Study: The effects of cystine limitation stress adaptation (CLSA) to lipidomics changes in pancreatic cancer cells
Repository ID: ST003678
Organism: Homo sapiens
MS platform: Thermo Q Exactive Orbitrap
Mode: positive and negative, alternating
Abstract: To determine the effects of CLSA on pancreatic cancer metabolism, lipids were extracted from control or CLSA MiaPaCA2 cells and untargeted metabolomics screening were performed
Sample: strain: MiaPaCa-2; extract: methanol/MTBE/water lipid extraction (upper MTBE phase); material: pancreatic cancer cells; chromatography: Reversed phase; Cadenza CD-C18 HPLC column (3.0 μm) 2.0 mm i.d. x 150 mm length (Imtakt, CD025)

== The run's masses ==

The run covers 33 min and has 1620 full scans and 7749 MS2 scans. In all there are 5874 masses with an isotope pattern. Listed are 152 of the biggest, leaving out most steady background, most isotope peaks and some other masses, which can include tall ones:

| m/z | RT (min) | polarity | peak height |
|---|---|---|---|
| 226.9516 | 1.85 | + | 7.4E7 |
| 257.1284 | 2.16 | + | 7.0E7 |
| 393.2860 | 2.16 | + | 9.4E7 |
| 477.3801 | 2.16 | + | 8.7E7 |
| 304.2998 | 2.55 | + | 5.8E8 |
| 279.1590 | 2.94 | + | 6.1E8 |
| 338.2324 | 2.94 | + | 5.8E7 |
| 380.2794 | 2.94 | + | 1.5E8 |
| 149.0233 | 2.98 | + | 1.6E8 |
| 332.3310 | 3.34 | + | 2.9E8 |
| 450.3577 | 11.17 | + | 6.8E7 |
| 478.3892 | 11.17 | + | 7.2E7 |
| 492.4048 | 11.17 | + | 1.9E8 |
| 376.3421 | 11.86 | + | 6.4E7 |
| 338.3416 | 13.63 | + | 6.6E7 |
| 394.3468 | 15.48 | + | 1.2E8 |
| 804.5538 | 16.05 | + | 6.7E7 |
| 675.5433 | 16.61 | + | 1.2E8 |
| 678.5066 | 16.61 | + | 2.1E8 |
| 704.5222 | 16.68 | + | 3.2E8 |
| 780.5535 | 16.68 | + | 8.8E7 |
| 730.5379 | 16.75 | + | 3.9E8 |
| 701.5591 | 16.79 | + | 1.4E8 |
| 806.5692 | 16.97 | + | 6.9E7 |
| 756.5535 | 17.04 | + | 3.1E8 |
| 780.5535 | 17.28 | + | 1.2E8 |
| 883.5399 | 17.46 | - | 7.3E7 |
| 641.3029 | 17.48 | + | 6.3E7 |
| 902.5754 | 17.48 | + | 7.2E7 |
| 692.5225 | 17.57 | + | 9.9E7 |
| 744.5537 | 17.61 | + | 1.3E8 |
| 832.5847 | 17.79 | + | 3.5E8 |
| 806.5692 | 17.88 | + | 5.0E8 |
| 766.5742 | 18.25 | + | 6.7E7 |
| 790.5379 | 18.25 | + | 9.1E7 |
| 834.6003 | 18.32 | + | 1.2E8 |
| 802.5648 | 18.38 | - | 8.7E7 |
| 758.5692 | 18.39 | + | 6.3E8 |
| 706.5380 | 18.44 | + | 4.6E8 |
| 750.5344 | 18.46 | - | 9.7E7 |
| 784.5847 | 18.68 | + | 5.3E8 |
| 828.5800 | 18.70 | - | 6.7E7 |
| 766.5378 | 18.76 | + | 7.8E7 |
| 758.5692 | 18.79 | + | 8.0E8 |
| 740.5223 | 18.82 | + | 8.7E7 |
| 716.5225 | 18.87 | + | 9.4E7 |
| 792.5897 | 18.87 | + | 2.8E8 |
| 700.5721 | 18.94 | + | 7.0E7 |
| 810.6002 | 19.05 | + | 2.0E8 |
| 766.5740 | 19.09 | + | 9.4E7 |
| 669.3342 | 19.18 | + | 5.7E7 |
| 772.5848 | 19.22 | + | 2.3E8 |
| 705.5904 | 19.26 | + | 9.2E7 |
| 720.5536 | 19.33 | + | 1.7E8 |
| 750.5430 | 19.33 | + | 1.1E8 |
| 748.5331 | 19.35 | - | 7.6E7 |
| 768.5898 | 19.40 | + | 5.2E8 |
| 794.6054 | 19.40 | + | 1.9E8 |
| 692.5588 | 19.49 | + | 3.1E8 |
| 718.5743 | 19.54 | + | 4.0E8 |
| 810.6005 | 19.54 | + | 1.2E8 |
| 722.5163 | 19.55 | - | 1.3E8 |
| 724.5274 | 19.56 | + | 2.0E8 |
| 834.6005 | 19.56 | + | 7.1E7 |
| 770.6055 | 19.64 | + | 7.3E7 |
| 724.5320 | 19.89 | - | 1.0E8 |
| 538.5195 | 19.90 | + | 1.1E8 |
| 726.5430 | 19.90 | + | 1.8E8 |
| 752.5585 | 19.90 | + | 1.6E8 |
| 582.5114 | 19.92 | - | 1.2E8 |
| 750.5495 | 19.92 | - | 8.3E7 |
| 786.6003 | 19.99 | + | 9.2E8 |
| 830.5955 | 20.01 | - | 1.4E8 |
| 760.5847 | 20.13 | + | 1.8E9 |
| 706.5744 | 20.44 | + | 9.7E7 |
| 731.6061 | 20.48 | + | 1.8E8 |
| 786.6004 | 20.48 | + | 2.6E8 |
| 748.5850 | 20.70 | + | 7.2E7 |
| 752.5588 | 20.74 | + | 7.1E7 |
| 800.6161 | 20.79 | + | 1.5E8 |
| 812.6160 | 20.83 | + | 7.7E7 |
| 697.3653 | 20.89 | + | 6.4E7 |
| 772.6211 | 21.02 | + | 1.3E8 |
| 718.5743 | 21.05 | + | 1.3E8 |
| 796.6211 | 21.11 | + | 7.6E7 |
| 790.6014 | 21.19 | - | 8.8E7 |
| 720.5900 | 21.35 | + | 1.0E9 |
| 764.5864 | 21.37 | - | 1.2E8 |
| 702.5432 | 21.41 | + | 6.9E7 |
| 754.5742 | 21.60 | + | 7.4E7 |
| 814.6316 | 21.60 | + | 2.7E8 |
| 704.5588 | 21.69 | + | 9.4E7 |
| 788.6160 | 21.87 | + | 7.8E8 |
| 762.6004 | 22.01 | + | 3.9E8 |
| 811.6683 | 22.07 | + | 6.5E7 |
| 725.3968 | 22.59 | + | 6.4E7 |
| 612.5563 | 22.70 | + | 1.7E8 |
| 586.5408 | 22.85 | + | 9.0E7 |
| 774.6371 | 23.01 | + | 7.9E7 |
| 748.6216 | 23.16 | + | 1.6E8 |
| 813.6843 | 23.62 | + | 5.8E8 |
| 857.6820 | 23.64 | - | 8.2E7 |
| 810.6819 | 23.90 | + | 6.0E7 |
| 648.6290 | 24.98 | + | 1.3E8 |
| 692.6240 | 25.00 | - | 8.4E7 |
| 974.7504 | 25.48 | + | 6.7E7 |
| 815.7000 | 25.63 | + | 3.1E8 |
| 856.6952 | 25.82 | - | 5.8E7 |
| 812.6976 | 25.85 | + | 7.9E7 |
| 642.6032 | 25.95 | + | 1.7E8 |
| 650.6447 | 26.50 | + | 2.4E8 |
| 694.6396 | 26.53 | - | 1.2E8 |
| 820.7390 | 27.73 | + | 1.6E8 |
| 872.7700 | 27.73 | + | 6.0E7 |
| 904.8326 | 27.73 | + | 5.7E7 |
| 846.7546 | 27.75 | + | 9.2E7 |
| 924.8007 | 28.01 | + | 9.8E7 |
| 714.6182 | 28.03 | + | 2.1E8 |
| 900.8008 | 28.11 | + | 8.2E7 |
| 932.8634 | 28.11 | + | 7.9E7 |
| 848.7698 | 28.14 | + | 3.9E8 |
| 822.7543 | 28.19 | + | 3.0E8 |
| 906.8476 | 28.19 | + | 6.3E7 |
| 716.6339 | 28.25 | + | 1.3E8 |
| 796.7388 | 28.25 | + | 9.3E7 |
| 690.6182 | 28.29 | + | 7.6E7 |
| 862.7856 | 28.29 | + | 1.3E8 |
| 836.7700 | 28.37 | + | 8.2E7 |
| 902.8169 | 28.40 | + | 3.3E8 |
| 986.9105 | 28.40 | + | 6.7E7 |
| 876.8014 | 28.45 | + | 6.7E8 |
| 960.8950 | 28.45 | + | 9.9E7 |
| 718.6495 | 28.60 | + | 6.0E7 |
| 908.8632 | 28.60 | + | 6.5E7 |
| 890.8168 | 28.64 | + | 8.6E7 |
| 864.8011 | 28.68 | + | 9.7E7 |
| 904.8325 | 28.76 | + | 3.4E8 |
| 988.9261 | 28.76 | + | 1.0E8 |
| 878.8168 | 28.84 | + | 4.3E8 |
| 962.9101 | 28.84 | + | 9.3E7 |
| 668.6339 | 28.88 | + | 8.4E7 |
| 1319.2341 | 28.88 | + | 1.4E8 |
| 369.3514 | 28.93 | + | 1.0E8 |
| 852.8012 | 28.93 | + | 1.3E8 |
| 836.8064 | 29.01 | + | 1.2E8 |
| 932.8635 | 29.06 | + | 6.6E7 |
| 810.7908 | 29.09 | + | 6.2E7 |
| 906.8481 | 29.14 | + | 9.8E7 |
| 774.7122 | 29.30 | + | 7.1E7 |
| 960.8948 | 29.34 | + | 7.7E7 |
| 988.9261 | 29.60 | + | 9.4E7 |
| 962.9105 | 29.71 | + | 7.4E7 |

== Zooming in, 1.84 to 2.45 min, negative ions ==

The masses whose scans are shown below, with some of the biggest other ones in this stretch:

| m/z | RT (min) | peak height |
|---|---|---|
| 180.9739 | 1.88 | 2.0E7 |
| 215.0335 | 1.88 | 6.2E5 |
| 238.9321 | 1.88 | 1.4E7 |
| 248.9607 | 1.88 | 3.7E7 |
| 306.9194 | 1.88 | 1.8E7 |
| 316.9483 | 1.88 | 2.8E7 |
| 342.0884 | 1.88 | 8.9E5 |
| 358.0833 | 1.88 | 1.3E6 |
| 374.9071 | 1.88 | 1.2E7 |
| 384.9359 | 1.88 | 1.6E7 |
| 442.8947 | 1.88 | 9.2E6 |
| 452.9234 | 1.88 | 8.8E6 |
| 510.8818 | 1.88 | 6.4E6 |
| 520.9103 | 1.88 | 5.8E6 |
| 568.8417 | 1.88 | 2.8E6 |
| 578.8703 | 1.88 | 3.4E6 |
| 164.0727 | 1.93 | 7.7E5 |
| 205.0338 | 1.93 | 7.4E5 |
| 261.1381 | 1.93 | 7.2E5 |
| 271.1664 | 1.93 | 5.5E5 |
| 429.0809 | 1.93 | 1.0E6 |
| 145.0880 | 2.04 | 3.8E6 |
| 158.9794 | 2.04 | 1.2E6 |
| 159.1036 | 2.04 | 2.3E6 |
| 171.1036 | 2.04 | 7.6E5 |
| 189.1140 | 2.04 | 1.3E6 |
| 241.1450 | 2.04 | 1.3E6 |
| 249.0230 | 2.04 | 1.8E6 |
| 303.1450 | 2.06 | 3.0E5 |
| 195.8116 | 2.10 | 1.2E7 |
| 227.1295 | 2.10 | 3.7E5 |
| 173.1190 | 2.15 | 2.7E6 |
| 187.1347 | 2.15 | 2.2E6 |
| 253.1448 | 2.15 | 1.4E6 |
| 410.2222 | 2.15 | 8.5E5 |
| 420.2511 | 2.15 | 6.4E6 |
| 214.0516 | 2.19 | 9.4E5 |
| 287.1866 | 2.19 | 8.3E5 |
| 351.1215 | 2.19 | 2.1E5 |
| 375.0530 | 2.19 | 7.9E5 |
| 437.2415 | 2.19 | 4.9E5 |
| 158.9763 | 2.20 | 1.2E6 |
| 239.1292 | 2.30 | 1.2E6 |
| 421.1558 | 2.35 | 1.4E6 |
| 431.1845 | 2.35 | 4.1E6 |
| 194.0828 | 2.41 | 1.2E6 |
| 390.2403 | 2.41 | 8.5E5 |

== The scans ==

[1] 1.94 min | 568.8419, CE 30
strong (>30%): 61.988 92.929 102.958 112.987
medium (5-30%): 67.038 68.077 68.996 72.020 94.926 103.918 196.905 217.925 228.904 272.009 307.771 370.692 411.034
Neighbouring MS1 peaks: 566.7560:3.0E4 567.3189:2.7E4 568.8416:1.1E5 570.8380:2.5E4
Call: Likely inorganic or metal-containing ion.

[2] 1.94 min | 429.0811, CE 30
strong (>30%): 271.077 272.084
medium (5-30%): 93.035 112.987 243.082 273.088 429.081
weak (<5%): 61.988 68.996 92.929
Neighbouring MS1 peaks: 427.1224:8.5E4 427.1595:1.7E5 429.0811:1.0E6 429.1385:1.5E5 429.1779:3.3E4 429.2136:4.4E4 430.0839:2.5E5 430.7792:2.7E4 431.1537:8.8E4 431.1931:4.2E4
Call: Tentatively O=C1C=CC(=C(c2ccc(O)cc2)c2ccccc2S(=O)(=O)Oc2ccccc2)C=C1 or a related isomer (C25H18O5S, [M-H]-).
Assigned peaks: m/z 93.035 C6H5O-; m/z 243.082 C18H11O-; m/z 271.077 C19H11O2-; m/z 272.084 C19H12O2-•; m/z 429.081 C25H17O5S- precursor
Chance of each structure for C25H18O5S [M-H]-: O=C1C=CC(=C(c2ccc(O)cc2)c2ccccc2S(=O)(=O)Oc2ccccc2)C=C1 42%; O=S1(=O)OC(c2ccc(O)cc2)(c2ccc(O)cc2)c2cccc(-c3ccccc3)c21 (in silico) 3%; O=S(=O)(O)c1ccc2c(c1)C(c1ccc(O)cc1)(c1ccc(O)cc1)c1ccccc1-2 (in silico) 3%; not listed 52%

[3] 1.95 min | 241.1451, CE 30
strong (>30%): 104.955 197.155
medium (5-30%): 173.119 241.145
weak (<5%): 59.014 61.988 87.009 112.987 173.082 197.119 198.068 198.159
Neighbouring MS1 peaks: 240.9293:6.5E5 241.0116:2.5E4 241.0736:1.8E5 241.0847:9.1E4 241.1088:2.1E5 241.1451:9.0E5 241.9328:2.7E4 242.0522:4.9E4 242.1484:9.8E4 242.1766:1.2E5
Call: C13H21O4-; most likely C13H22O4 as [M-H]-. No structure assigned.
Assigned peaks: m/z 173.119 C9H17O3-; m/z 197.155 C12H21O2-; m/z 241.145 C13H21O4- precursor

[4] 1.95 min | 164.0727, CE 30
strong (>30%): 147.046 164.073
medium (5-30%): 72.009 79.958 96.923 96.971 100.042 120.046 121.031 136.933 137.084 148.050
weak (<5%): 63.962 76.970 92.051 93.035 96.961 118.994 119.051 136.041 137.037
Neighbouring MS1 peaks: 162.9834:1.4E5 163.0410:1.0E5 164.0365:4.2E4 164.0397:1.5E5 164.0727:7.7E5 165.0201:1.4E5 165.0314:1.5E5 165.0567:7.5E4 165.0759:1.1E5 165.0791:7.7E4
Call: Losses from the precursor: NH3 to 147.046. Small ions: 72.009 C2H2NO2-.

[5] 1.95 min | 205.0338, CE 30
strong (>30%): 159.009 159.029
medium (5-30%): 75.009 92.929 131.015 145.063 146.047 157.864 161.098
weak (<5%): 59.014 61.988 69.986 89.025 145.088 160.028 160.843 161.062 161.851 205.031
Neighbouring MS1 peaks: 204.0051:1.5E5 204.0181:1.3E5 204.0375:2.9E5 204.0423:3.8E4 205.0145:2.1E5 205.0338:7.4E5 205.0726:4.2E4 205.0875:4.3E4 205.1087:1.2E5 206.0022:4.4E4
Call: Losses from the precursor: CH2O2 to 159.029. Small ions: 75.009 C2H3O3-.

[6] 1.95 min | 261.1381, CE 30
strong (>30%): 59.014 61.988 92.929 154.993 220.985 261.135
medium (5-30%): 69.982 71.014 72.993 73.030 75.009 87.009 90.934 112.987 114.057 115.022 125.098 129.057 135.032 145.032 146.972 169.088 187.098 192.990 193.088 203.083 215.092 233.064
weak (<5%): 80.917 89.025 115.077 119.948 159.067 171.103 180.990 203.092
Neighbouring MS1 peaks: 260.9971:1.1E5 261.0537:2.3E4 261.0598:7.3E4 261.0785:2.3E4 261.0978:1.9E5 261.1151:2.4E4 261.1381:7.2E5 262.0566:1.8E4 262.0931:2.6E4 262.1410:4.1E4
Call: Small ions: 73.030 C3H5O2-, 71.014 C3H3O2-, 59.014 C2H3O2-.

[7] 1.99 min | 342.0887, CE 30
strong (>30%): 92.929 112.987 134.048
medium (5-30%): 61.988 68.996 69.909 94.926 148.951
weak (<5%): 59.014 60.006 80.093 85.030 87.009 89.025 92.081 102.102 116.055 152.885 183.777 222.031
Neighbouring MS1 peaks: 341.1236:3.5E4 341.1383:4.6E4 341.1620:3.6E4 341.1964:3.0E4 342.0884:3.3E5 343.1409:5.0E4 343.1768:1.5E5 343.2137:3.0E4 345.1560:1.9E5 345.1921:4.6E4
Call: The ion is C12H16N5O5S-. A better scan would help confirm this.

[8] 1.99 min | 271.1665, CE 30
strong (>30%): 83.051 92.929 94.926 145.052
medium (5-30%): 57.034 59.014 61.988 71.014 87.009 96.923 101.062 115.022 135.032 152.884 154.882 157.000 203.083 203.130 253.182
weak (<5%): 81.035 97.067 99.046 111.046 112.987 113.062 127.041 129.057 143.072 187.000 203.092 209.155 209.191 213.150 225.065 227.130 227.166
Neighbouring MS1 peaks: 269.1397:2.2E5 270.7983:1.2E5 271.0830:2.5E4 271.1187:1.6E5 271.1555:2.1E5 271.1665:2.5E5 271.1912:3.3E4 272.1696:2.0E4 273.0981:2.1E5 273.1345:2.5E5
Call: Ion formula probably C13H23N2O4-. This spectrum alone may not be enough to confirm it. The spectrum may be mixed.

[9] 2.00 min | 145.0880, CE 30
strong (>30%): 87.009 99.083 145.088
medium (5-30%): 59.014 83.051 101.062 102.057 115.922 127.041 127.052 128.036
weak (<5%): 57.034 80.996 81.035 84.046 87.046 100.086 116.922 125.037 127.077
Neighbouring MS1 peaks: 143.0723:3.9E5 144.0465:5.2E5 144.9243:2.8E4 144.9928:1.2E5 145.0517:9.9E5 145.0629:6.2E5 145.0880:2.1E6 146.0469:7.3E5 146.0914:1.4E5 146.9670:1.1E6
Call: Ion formula probably C7H13O3-.
Assigned peaks: m/z 57.034 C3H5O-; m/z 59.014 C2H3O2-; m/z 83.051 C5H7O-; m/z 87.009 C3H3O3-; m/z 87.046 C4H7O2-; m/z 99.083 C6H11O-; m/z 101.062 C5H9O2-; m/z 127.077 C7H11O2-; m/z 145.088 C7H13O3- precursor

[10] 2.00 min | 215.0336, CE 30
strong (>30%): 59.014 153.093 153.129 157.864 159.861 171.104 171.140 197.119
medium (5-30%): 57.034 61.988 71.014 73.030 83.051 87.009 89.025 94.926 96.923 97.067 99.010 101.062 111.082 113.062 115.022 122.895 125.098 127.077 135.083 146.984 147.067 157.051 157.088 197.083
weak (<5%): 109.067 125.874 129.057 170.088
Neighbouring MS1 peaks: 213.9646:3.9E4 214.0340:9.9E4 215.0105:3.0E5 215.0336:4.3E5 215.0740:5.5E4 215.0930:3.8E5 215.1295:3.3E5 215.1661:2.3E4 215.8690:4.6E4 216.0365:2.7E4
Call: Small ions: 89.025 C3H5O3-, 87.009 C3H3O3-, 73.030 C3H5O2-, 71.014 C3H3O2-, 59.014 C2H3O2-, 57.034 C3H5O-. The spectrum may be mixed.

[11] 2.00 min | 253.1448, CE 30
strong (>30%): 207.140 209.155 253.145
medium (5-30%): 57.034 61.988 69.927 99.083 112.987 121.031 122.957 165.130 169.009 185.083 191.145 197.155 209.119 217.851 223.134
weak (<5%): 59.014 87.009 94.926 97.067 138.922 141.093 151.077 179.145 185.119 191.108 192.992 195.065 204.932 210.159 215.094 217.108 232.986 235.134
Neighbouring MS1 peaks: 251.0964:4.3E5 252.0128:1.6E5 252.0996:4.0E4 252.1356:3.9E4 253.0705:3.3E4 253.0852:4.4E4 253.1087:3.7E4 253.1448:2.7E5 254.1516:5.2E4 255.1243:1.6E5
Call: The ion is C14H21O4-.
Assigned peaks: m/z 57.034 C3H5O-; m/z 59.014 C2H3O2-; m/z 87.009 C3H3O3-; m/z 99.083 C6H11O-; m/z 121.031 C7H5O2-; m/z 165.130 C11H17O-; m/z 185.083 C9H13O4-; m/z 191.108 C12H15O2-; m/z 191.145 C13H19O-; m/z 197.155 C12H21O2-; m/z 207.140 C13H19O2-; m/z 209.119 C12H17O3-; m/z 209.155 C13H21O2-; m/z 223.134 C13H19O3-; m/z 253.145 C14H21O4- precursor

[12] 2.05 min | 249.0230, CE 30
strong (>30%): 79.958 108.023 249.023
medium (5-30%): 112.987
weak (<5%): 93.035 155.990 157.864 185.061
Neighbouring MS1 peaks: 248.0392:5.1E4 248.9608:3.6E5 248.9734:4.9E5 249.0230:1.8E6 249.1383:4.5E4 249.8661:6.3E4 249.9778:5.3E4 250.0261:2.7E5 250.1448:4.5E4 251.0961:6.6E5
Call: C12H9O4S-; most likely C12H10O4S as [M-H]-. No structure assigned. Likely class: Benzene and substituted derivatives.
Chance of each structure for C12H10O4S [M-H]-: Bisphenol S, O=S(=O)(c1ccc(O)cc1)c1ccc(O)cc1 13%; 2,4 Bisphenol S, O=S(=O)(c1ccc(O)cc1)c1ccccc1O 5%; not listed 82%

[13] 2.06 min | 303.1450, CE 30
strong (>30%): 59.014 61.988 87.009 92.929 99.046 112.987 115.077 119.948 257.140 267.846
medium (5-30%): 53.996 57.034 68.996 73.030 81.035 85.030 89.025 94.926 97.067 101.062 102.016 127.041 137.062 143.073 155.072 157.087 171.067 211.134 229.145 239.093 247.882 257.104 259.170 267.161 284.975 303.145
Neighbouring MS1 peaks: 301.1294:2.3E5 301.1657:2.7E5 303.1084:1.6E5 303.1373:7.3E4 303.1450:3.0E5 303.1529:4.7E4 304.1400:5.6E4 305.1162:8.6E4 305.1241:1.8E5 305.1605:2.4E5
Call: Ion formula probably C14H23O7-.
Assigned peaks: m/z 57.034 C3H5O-; m/z 59.014 C2H3O2-; m/z 73.030 C3H5O2-; m/z 81.035 C5H5O-; m/z 85.030 C4H5O2-; m/z 87.009 C3H3O3-; m/z 89.025 C3H5O3-; m/z 97.067 C6H9O-; m/z 101.062 C5H9O2-; m/z 115.077 C6H11O2-; m/z 127.041 C6H7O3-; m/z 137.062 C8H9O2-; m/z 155.072 C8H11O3-; m/z 157.087 C8H13O3-; m/z 171.067 C8H11O4-; m/z 211.134 C12H19O3-; m/z 229.145 C12H21O4-; m/z 239.093 C12H15O5-; m/z 257.104 C12H17O6-; m/z 257.140 C13H21O5-; m/z 303.145 C14H23O7- precursor

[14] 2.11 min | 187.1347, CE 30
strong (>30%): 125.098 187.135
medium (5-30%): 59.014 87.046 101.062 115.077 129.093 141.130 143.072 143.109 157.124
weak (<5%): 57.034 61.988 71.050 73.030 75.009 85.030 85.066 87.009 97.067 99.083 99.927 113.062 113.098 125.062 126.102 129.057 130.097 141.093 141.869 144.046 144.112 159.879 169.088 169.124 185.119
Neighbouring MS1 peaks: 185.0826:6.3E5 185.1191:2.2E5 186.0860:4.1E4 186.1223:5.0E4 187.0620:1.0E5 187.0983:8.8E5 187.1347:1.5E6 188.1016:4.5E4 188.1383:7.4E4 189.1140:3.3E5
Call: Losses from the precursor: CH2O to 157.124, CH2O2 to 141.130. Small ions: 169.124 C10H17O2-, 87.046 C4H7O2-, 87.009 C3H3O3-, 59.014 C2H3O2-, 57.034 C3H5O-.

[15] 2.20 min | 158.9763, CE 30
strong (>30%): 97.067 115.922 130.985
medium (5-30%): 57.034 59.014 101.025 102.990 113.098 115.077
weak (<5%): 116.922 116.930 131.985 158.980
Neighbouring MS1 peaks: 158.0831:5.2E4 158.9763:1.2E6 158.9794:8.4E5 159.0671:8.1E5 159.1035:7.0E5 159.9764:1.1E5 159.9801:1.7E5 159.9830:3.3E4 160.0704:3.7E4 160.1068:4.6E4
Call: No confident match or formula. The spectrum may be mixed.

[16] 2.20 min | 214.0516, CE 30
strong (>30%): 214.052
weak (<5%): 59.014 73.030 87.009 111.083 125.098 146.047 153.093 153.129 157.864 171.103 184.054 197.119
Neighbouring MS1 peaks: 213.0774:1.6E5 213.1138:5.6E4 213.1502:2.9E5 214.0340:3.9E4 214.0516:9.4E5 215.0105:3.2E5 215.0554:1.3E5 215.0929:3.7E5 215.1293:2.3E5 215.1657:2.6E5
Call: Small ions: 73.030 C3H5O2-, 59.014 C2H3O2-.

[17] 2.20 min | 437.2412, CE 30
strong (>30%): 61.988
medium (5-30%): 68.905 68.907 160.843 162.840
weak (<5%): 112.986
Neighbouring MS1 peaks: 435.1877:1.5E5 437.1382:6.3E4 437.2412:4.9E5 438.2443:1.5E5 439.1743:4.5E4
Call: Formula candidates: C21H33N4O6- 0.08.

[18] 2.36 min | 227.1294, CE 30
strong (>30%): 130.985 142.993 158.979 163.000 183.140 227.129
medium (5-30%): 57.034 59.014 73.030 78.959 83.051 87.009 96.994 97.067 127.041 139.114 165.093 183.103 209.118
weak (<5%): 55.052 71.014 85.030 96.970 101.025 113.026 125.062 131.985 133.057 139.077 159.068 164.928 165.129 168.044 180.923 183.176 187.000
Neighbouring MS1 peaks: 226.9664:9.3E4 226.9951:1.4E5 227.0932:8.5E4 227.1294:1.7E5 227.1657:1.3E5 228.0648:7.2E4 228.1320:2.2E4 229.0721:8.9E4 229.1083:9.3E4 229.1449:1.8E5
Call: Ion formula probably C12H19O4-. The spectrum may be mixed.

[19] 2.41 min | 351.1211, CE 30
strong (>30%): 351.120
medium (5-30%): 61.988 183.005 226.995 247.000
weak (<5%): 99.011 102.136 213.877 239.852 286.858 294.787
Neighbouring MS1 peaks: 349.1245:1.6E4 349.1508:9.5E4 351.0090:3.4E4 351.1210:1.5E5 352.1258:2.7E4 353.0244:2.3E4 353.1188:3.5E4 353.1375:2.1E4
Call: Formula candidates: C16H19N2O7- 0.13.

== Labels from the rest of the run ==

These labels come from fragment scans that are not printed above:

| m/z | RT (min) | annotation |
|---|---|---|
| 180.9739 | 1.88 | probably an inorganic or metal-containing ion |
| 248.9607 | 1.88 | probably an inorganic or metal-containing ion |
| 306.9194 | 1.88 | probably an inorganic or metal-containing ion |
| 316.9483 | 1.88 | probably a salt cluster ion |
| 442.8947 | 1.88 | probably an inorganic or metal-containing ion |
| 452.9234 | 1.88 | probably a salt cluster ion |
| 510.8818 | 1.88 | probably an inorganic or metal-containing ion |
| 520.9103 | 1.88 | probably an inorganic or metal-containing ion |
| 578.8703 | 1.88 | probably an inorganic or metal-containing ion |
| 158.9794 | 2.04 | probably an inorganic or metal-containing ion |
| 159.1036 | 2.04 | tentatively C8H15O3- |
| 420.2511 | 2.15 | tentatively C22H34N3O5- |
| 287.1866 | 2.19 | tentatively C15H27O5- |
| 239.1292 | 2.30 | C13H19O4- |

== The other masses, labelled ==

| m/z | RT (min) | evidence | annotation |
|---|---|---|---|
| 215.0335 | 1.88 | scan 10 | unknown |
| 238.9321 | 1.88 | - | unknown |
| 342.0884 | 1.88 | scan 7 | probably C12H16N5O5S- |
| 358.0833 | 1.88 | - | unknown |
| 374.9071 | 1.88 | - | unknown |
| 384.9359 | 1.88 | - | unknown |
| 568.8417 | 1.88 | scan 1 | probably an inorganic or metal-containing ion |
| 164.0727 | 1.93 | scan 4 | unknown |
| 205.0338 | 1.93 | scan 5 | unknown |
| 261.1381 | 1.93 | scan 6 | unknown |
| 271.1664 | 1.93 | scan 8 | tentatively C13H23N2O4- (the spectrum may be mixed) |
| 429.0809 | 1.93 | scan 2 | tentatively O=C1C=CC(=C(c2ccc(O)cc2)c2ccccc2S(=O)(=O)Oc2ccccc2)C=C1 or an isomer, C25H18O5S [M-H]-, usually a lab contaminant |
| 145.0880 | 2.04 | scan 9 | tentatively C7H13O3- |
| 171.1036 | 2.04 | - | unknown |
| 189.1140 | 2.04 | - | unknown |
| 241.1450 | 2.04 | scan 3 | probably C13H22O4 [M-H]- |
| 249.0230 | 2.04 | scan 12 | probably C12H10O4S [M-H]- |
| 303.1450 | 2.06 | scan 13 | tentatively C14H23O7- |
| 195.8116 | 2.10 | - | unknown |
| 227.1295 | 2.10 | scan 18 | tentatively C12H19O4- (the spectrum may be mixed) |
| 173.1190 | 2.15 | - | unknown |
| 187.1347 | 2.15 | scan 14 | unknown |
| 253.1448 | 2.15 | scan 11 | C14H21O4- |
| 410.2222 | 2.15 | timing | probably [M+Cl]- of the molecule that gives 420.2511 (tentatively C21H33N3O3) |
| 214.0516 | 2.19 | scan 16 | unknown |
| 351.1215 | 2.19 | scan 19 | unknown |
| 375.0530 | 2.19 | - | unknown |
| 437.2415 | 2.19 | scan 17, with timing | probably [M+NO3]- of the molecule that gives 420.2511 (tentatively C21H33N3O3) |
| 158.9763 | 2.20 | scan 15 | unknown |
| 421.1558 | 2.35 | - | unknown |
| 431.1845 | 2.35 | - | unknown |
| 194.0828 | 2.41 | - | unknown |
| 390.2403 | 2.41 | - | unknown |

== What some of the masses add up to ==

- At 2.15 min, 3 masses probably come from one molecule, C21H33N3O3: 420.2511 [M+HCOO]-, 410.2222 [M+Cl]- and 437.2415 [M+NO3]-.